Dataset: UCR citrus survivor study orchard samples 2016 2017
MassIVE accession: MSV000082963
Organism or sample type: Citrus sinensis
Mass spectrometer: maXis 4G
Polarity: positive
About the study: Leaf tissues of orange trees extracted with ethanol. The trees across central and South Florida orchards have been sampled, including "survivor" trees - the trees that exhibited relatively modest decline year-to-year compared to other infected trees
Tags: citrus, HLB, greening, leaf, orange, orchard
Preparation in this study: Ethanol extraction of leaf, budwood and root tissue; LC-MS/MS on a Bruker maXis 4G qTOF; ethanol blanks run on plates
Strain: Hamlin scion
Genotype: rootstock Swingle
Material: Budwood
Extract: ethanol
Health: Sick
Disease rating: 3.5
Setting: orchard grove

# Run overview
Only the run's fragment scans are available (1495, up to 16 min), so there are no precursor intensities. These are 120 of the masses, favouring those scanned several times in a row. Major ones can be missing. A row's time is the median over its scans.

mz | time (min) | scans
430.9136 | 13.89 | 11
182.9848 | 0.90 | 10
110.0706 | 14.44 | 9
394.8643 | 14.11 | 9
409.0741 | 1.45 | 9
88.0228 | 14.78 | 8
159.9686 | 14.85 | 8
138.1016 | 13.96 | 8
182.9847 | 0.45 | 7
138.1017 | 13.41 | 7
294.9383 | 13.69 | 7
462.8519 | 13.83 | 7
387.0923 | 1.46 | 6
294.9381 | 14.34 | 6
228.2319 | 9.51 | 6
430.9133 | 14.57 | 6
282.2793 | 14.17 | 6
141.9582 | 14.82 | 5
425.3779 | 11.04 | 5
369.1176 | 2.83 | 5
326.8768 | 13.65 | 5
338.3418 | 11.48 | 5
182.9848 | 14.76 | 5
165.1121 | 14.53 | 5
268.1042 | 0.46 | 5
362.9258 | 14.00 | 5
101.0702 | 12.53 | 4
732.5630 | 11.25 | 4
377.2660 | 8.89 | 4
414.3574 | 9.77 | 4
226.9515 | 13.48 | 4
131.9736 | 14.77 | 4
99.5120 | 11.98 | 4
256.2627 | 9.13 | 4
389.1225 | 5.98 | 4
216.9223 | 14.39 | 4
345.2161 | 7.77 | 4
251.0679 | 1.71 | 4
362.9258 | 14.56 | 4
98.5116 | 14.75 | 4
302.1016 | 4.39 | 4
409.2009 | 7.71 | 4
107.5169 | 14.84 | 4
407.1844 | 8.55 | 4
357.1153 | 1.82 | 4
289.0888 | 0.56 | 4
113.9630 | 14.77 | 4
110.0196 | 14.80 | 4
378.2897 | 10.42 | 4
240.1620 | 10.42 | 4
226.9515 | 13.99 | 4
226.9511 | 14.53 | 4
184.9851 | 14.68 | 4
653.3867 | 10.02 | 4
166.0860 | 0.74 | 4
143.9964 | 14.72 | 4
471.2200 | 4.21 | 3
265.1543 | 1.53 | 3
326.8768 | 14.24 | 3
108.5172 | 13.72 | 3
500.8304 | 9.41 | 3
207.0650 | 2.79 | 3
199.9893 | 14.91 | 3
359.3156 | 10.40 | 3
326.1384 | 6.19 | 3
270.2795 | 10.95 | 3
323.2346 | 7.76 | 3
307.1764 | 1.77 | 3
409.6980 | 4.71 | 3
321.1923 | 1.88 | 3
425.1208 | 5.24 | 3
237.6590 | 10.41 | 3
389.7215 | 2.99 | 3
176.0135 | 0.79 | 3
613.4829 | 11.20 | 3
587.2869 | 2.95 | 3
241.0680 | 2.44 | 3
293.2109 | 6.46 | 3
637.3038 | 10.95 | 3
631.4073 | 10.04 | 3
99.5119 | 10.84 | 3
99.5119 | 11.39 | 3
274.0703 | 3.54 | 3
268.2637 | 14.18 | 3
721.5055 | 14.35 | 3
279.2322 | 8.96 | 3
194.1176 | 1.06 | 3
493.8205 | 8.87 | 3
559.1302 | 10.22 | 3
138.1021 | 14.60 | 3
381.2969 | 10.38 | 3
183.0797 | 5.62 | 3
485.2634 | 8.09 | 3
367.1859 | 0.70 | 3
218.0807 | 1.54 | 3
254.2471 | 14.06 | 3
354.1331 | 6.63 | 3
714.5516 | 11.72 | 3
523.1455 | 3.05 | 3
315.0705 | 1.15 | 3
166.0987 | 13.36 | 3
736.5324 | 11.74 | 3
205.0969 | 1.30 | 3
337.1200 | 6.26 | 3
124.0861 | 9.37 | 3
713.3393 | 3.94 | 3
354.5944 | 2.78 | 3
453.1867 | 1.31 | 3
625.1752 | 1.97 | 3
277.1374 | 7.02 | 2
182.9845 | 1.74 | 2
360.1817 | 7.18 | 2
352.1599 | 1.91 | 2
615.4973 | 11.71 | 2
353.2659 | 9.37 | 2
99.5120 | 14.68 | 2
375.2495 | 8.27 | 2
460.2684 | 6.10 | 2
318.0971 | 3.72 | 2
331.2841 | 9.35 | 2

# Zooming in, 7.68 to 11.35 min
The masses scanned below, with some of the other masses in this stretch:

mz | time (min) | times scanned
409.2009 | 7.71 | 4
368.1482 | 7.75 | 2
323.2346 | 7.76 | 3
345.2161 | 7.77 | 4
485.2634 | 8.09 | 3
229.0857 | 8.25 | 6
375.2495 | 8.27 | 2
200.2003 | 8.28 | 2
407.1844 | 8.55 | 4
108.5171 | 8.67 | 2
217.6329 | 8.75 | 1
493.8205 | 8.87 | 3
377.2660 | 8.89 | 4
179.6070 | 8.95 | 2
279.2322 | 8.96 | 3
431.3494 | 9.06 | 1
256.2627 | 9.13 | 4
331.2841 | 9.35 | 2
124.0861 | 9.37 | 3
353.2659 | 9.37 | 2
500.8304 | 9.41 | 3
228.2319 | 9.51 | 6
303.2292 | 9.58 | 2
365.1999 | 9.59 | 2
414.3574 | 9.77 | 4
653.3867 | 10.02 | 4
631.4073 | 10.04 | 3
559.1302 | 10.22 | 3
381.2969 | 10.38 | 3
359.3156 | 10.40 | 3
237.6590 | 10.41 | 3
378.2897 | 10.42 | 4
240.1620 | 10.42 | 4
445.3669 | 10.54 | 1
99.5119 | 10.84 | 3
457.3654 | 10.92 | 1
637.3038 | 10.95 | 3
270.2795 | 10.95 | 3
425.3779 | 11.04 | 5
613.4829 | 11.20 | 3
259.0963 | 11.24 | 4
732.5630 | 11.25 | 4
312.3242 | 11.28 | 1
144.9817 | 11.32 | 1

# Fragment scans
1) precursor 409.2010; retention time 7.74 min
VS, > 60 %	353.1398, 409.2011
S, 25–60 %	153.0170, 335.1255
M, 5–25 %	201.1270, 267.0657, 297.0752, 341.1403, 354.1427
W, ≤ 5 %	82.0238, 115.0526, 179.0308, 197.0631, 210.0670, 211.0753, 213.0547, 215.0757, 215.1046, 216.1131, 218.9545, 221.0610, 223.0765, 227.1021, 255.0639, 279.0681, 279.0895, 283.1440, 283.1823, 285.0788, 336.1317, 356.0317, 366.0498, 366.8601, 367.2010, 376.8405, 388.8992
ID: C25H29O5+; most likely C25H28O5 as [M+H]+. No structure assigned.
Fragment ions:
409.2011 = precursor
353.1398 = C21H21O5+ loss of C4H8
341.1403 = C20H21O5+ loss of C5H8
335.1255 = C21H19O4+ loss of C4H10O
297.0752 = C17H13O5+
267.0657 = C16H11O4+
255.0639 = C15H11O4+
223.0765 = C15H11O2+
221.0610 = C15H9O2+
215.1046 = C14H15O2+
213.0547 = C13H9O3+
211.0753 = C14H11O2+
201.1270 = C14H17O+
153.0170 = C7H5O4+
Chance of each structure for C25H28O5 [M+H]+:
Abyssinone V, CC(C)=CCc1cc(C2CC(=O)c3c(O)cc(O)cc3O2)cc(CC=C(C)C)c1O (36%)
CC(C)=CCc1cc(C2CC(=O)c3c(O)cc(O)cc3O2)cc2c1OC(C)(C)CC2 (5%)
other (59%)

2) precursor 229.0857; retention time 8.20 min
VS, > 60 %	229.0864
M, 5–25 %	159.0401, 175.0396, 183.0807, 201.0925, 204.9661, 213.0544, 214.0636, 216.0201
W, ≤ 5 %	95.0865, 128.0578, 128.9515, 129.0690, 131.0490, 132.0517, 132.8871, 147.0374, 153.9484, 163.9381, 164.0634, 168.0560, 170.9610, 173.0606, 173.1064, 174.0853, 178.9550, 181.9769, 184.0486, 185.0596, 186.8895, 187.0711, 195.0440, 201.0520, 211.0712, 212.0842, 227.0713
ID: Ion formula C14H13O3+; adduct and structure open.
Fragment ions:
229.0864 = precursor
213.0544 = C13H9O3+ loss of CH4
201.0925 = C13H13O2+ loss of CO
195.0440 = C13H7O2+
185.0596 = C12H9O2+ loss of C2H4O
183.0807 = C13H11O+ loss of CH2O2
175.0396 = C10H7O3+ loss of C4H6
173.0606 = C11H9O2+ loss of C3H4O
131.0490 = C9H7O+ loss of C5H6O2
129.0690 = C10H9+
Chance of each structure:
Marmesin, CC(C)(O)C1Cc2cc3ccc(=O)oc3cc2O1 as [M+H-H2O]+ (21%)
2-prop-1-en-2-yl-2,3-dihydrofuro[2,3-g]chromen-6-one, C=C(C)C1Cc2cc3oc(=O)ccc3cc2O1 as [M+H]+ (10%)
Seselin, CC1(C)C=Cc2c(ccc3ccc(=O)oc23)O1 as [M+H]+ (7%)
other (62%)

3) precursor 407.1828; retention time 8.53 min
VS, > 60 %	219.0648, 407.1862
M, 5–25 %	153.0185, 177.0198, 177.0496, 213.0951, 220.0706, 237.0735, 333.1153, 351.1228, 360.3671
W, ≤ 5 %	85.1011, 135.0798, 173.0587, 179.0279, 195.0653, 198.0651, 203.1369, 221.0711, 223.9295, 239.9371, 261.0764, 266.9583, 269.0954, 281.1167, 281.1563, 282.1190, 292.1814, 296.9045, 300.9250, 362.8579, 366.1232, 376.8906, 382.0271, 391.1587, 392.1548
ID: Ion formula probably C25H27O5+. This scan alone may not settle the call.
Fragment ions:
407.1862 = precursor
351.1228 = C21H19O5+ loss of C4H8
237.0735 = C12H13O5+
219.0648 = C12H11O4+
153.0185 = C7H5O4+
Chance of each structure for C25H26O5 [M+H]+:
CC(C)=CCc1cccc(C2CC(=O)c3c(O)cc4c(c3O2)C=CC(C)(C)O4)c1O (21%)
CC(C)=CCc1cc(C2CC(=O)c3c(O)cc4c(c3O2)C=CC(C)(C)O4)ccc1O (5%)
CC(C)=CCC1C(=O)c2c(O)cc3c(c2OC1c1ccc(O)cc1)C=CC(C)(C)O3 (4%)
CC(C)=CCc1cc(C2CC(=O)c3c(cc4c(c3O)C=CC(C)(C)O4)O2)ccc1O (3%)
other (67%)

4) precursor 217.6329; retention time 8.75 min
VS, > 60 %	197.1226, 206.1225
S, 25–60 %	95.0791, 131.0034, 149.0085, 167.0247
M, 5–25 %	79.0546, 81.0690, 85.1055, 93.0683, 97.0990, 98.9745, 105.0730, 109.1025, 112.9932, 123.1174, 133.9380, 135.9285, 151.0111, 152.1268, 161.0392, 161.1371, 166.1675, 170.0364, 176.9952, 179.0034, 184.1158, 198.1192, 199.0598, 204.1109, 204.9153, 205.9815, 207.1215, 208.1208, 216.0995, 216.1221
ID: No formula scored well. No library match.

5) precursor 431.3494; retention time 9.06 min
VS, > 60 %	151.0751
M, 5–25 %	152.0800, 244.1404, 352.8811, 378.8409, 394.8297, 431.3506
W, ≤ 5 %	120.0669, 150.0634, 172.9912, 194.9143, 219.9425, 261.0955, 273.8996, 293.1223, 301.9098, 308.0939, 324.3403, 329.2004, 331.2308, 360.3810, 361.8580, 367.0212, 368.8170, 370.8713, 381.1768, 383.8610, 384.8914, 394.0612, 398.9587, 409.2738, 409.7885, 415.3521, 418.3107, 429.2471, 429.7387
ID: Ranked ion formulas (unconfirmed): C23H47N2O5+, score 0.10. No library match.

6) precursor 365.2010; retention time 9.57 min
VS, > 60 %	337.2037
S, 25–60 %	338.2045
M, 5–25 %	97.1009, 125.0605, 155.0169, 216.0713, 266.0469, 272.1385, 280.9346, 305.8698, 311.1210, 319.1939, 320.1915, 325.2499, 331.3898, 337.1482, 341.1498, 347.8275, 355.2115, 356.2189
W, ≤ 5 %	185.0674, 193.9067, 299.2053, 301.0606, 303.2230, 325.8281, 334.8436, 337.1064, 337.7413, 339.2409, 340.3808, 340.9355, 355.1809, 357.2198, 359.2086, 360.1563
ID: Mass differences fit CO to 337.2037, CH2O2 to 319.1939. Small ions: 125.0605 C7H9O2+, 97.1009 C7H13+. No formula scored well. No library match.

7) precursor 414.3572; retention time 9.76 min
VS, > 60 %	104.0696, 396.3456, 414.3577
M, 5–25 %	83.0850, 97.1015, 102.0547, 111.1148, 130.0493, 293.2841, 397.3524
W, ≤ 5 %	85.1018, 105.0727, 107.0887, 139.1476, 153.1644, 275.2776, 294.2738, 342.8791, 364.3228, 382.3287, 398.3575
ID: Ion formula C24H48NO4+; adduct and structure open. Likely class: Carboxylic acids and derivatives.
Fragment ions:
414.3577 = precursor
396.3456 = C24H46NO3+ loss of H2O
382.3287 = C23H44NO3+ loss of CH4O
293.2841 = C20H37O+
130.0493 = C5H8NO3+
104.0696 = C4H10NO2+
102.0547 = C4H8NO2+
97.1015 = C7H13+
83.0850 = C6H11+

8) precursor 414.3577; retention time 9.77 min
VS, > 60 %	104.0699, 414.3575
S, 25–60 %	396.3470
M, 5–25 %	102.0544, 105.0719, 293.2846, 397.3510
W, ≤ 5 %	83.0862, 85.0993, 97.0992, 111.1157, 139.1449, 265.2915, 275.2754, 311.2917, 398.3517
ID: Ion formula C24H48NO4+; adduct and structure open. Likely class: Carboxylic acids and derivatives.
Fragment ions:
414.3575 = precursor
396.3470 = C24H46NO3+ loss of H2O
293.2846 = C20H37O+
104.0699 = C4H10NO2+
102.0544 = C4H8NO2+

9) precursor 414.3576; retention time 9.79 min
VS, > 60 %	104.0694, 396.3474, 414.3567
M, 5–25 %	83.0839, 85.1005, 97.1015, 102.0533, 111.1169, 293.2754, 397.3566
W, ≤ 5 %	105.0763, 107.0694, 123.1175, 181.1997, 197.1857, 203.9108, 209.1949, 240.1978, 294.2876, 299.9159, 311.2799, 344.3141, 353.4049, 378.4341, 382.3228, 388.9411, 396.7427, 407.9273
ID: Ion formula C24H48NO4+; adduct and structure open. Likely class: Carboxylic acids and derivatives.
Fragment ions:
414.3567 = precursor
396.3474 = C24H46NO3+ loss of H2O
111.1169 = C8H15+
104.0694 = C4H10NO2+
97.1015 = C7H13+
85.1005 = C6H13+

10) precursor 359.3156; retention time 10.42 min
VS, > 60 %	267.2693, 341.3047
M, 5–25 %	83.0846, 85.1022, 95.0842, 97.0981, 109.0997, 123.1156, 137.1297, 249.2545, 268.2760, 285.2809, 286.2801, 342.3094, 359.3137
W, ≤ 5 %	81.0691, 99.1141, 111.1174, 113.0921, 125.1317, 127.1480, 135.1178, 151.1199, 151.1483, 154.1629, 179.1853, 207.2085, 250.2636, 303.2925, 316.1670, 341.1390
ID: Ion formula C21H43O4+; adduct and structure open. Likely class: Glycerolipids.
Fragment ions:
359.3137 = precursor
341.3047 = C21H41O3+ loss of H2O
285.2809 = C18H37O2+ loss of C3H6O2
267.2693 = C18H35O+ loss of C3H8O3
123.1156 = C9H15+
109.0997 = C8H13+
95.0842 = C7H11+
85.1022 = C6H13+
83.0846 = C6H11+

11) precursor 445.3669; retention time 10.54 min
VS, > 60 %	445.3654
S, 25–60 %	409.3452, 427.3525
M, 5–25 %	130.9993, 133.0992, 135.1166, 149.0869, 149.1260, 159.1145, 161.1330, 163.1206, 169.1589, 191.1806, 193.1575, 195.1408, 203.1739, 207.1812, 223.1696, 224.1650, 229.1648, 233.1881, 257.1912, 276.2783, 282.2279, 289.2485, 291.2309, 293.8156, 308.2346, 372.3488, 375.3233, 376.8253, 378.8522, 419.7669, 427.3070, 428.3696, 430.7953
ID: Ion formula probably C29H49O3+.

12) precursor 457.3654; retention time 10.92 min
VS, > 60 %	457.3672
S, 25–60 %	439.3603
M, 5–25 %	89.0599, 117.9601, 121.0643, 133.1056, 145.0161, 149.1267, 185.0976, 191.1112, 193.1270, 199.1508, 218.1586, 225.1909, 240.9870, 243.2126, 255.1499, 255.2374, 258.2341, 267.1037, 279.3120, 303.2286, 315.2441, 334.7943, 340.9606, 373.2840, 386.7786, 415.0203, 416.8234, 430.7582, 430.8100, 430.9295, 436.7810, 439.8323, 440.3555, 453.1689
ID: Ion formula probably C30H49O3+. Much of the strong signal is not assigned to this ion.

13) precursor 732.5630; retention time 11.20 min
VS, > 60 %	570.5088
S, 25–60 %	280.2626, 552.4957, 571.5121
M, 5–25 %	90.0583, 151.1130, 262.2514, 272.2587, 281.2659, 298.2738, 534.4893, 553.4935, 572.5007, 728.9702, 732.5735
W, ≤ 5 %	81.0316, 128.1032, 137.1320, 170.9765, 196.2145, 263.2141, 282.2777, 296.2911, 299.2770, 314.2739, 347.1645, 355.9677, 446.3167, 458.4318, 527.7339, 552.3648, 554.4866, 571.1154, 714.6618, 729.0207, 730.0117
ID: C40H78NO10+; most likely C40H77NO10 as [M+H]+. No structure assigned. Likely class: Sphingolipids.
Fragment ions:
572.5007 = C37H66NO3+
571.5121 = C38H67O3+
570.5088 = C34H68NO5+
553.4935 = C38H65O2+
552.4957 = C34H66NO4+
534.4893 = C34H64NO3+
298.2738 = C18H36NO2+
280.2626 = C18H34NO+
272.2587 = C16H34NO2+
262.2514 = C18H32N+

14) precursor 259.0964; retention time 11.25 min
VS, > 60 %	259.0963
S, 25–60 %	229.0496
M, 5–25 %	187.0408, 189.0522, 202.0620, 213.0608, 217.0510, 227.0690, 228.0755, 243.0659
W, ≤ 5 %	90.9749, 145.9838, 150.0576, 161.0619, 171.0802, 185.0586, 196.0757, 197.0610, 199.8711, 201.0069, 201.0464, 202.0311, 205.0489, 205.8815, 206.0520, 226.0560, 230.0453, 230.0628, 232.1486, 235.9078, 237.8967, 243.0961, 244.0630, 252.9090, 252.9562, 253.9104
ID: C15H15O4+; most likely C15H14O4 as [M+H]+. No structure assigned.
Fragment ions:
259.0963 = precursor
243.0659 = C14H11O4+ loss of CH4
229.0496 = C13H9O4+ loss of C2H6
227.0690 = C14H11O3+ loss of CH4O
217.0510 = C12H9O4+ loss of C3H6
205.0489 = C11H9O4+ loss of C4H6
197.0610 = C13H9O2+ loss of C2H6O2
185.0586 = C12H9O2+ loss of C3H6O2
171.0802 = C12H11O+ loss of C3H4O3
Chance of each structure for C15H14O4 [M+H]+:
Alloxanthoxyletin, COc1cc2oc(=O)ccc2c2c1C=CC(C)(C)O2 (8%)
Xanthoxyletin, COc1c2c(cc3oc(=O)ccc13)OC(C)(C)C=C2 (8%)
5-Methoxyseselin, COc1cc2c(c3oc(=O)ccc13)C=CC(C)(C)O2 (4%)
5-methoxy-2,2-dimethylpyrano[3,2-g]chromen-6-one, COc1c2c(cc3occc(=O)c13)OC(C)(C)C=C2 (in silico) (3%)
other (77%)

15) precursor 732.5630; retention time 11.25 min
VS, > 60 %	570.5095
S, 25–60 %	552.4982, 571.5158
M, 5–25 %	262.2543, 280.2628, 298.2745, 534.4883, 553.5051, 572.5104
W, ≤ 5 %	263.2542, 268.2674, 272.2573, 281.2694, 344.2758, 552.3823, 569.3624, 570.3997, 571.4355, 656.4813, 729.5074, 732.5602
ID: C40H78NO10+; most likely C40H77NO10 as [M+H]+. No structure assigned. Likely class: Sphingolipids.
Fragment ions:
732.5602 = precursor
570.5095 = C34H68NO5+
552.4982 = C34H66NO4+
534.4883 = C34H64NO3+
298.2745 = C18H36NO2+
280.2628 = C18H34NO+
262.2543 = C18H32N+

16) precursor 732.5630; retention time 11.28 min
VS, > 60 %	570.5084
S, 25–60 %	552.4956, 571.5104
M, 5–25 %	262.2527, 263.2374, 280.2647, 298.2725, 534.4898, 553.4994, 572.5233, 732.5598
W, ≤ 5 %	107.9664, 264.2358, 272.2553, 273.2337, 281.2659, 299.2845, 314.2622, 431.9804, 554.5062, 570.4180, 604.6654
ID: C40H78NO10+; most likely C40H77NO10 as [M+H]+. No structure assigned. Likely class: Sphingolipids.
Fragment ions:
732.5598 = precursor
572.5233 = C34H70NO5+
570.5084 = C34H68NO5+
553.4994 = C38H65O2+
552.4956 = C34H66NO4+
534.4898 = C34H64NO3+
298.2725 = C18H36NO2+
280.2647 = C18H34NO+
263.2374 = C18H31O+
262.2527 = C18H32N+

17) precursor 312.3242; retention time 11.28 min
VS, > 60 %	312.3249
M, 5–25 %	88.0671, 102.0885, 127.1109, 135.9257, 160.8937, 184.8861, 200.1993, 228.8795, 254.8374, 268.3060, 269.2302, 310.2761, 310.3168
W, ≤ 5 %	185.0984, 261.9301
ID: Ion formula probably C20H42NO+. This scan alone may not settle the call.

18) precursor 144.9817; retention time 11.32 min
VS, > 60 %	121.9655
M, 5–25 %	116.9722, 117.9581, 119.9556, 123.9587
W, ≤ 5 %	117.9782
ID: Likely inorganic or metal-containing ion.

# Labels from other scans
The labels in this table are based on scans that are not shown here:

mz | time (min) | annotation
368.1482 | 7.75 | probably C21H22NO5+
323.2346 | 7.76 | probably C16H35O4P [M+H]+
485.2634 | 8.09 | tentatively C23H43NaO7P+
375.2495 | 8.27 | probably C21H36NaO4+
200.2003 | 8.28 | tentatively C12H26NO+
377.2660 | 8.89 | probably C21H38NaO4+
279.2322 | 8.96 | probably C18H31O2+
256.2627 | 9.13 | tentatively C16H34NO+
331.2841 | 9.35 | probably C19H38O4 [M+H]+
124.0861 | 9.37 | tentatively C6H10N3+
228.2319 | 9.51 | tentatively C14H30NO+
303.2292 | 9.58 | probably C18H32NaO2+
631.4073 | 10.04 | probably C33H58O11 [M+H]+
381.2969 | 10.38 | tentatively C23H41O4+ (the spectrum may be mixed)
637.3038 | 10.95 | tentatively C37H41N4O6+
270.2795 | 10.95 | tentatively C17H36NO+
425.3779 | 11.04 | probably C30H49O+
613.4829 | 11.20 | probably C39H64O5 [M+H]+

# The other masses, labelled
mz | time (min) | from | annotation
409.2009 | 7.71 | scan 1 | probably C25H28O5 [M+H]+
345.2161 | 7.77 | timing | probably [M+Na]+ of the molecule that gives 323.2346 (C16H35O4P)
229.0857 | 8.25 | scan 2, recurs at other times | C14H13O3+ (perhaps background, or a peak's tail)
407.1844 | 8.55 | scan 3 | tentatively C25H27O5+
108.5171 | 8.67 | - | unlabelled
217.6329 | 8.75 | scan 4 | unlabelled
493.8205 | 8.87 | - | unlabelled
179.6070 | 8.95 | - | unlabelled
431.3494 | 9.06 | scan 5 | unlabelled
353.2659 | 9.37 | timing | probably [M+Na]+ of the molecule that gives 331.2841 (C19H38O4)
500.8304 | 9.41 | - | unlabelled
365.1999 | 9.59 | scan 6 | unlabelled
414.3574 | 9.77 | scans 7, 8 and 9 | C24H48NO4+
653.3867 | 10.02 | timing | probably [M+Na]+ of the molecule that gives 631.4073 (C33H58O11)
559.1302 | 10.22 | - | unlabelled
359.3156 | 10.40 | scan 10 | C21H43O4+
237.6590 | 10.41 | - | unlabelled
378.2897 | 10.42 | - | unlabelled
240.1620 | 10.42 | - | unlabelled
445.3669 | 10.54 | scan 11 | tentatively C29H49O3+
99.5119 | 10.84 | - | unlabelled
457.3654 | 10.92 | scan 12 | tentatively C30H49O3+ (the spectrum may be mixed)
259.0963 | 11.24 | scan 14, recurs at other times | probably C15H14O4 [M+H]+ (perhaps background, or a peak's tail)
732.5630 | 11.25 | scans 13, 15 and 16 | probably C40H77NO10 [M+H]+
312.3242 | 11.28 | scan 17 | tentatively C20H42NO+
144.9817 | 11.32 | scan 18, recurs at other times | probably an inorganic or metal-containing ion (perhaps background, or a peak's tail)

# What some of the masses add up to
- At 7.76 min, 2 masses probably come from one molecule, C16H35O4P: 323.2346 [M+H]+ and 345.2161 [M+Na]+.
- At 9.35 min, 2 masses probably come from one molecule, C19H38O4: 331.2841 [M+H]+ and 353.2659 [M+Na]+.
- At 10.04 min, 2 masses probably come from one molecule, C33H58O11: 631.4073 [M+H]+ and 653.3867 [M+Na]+.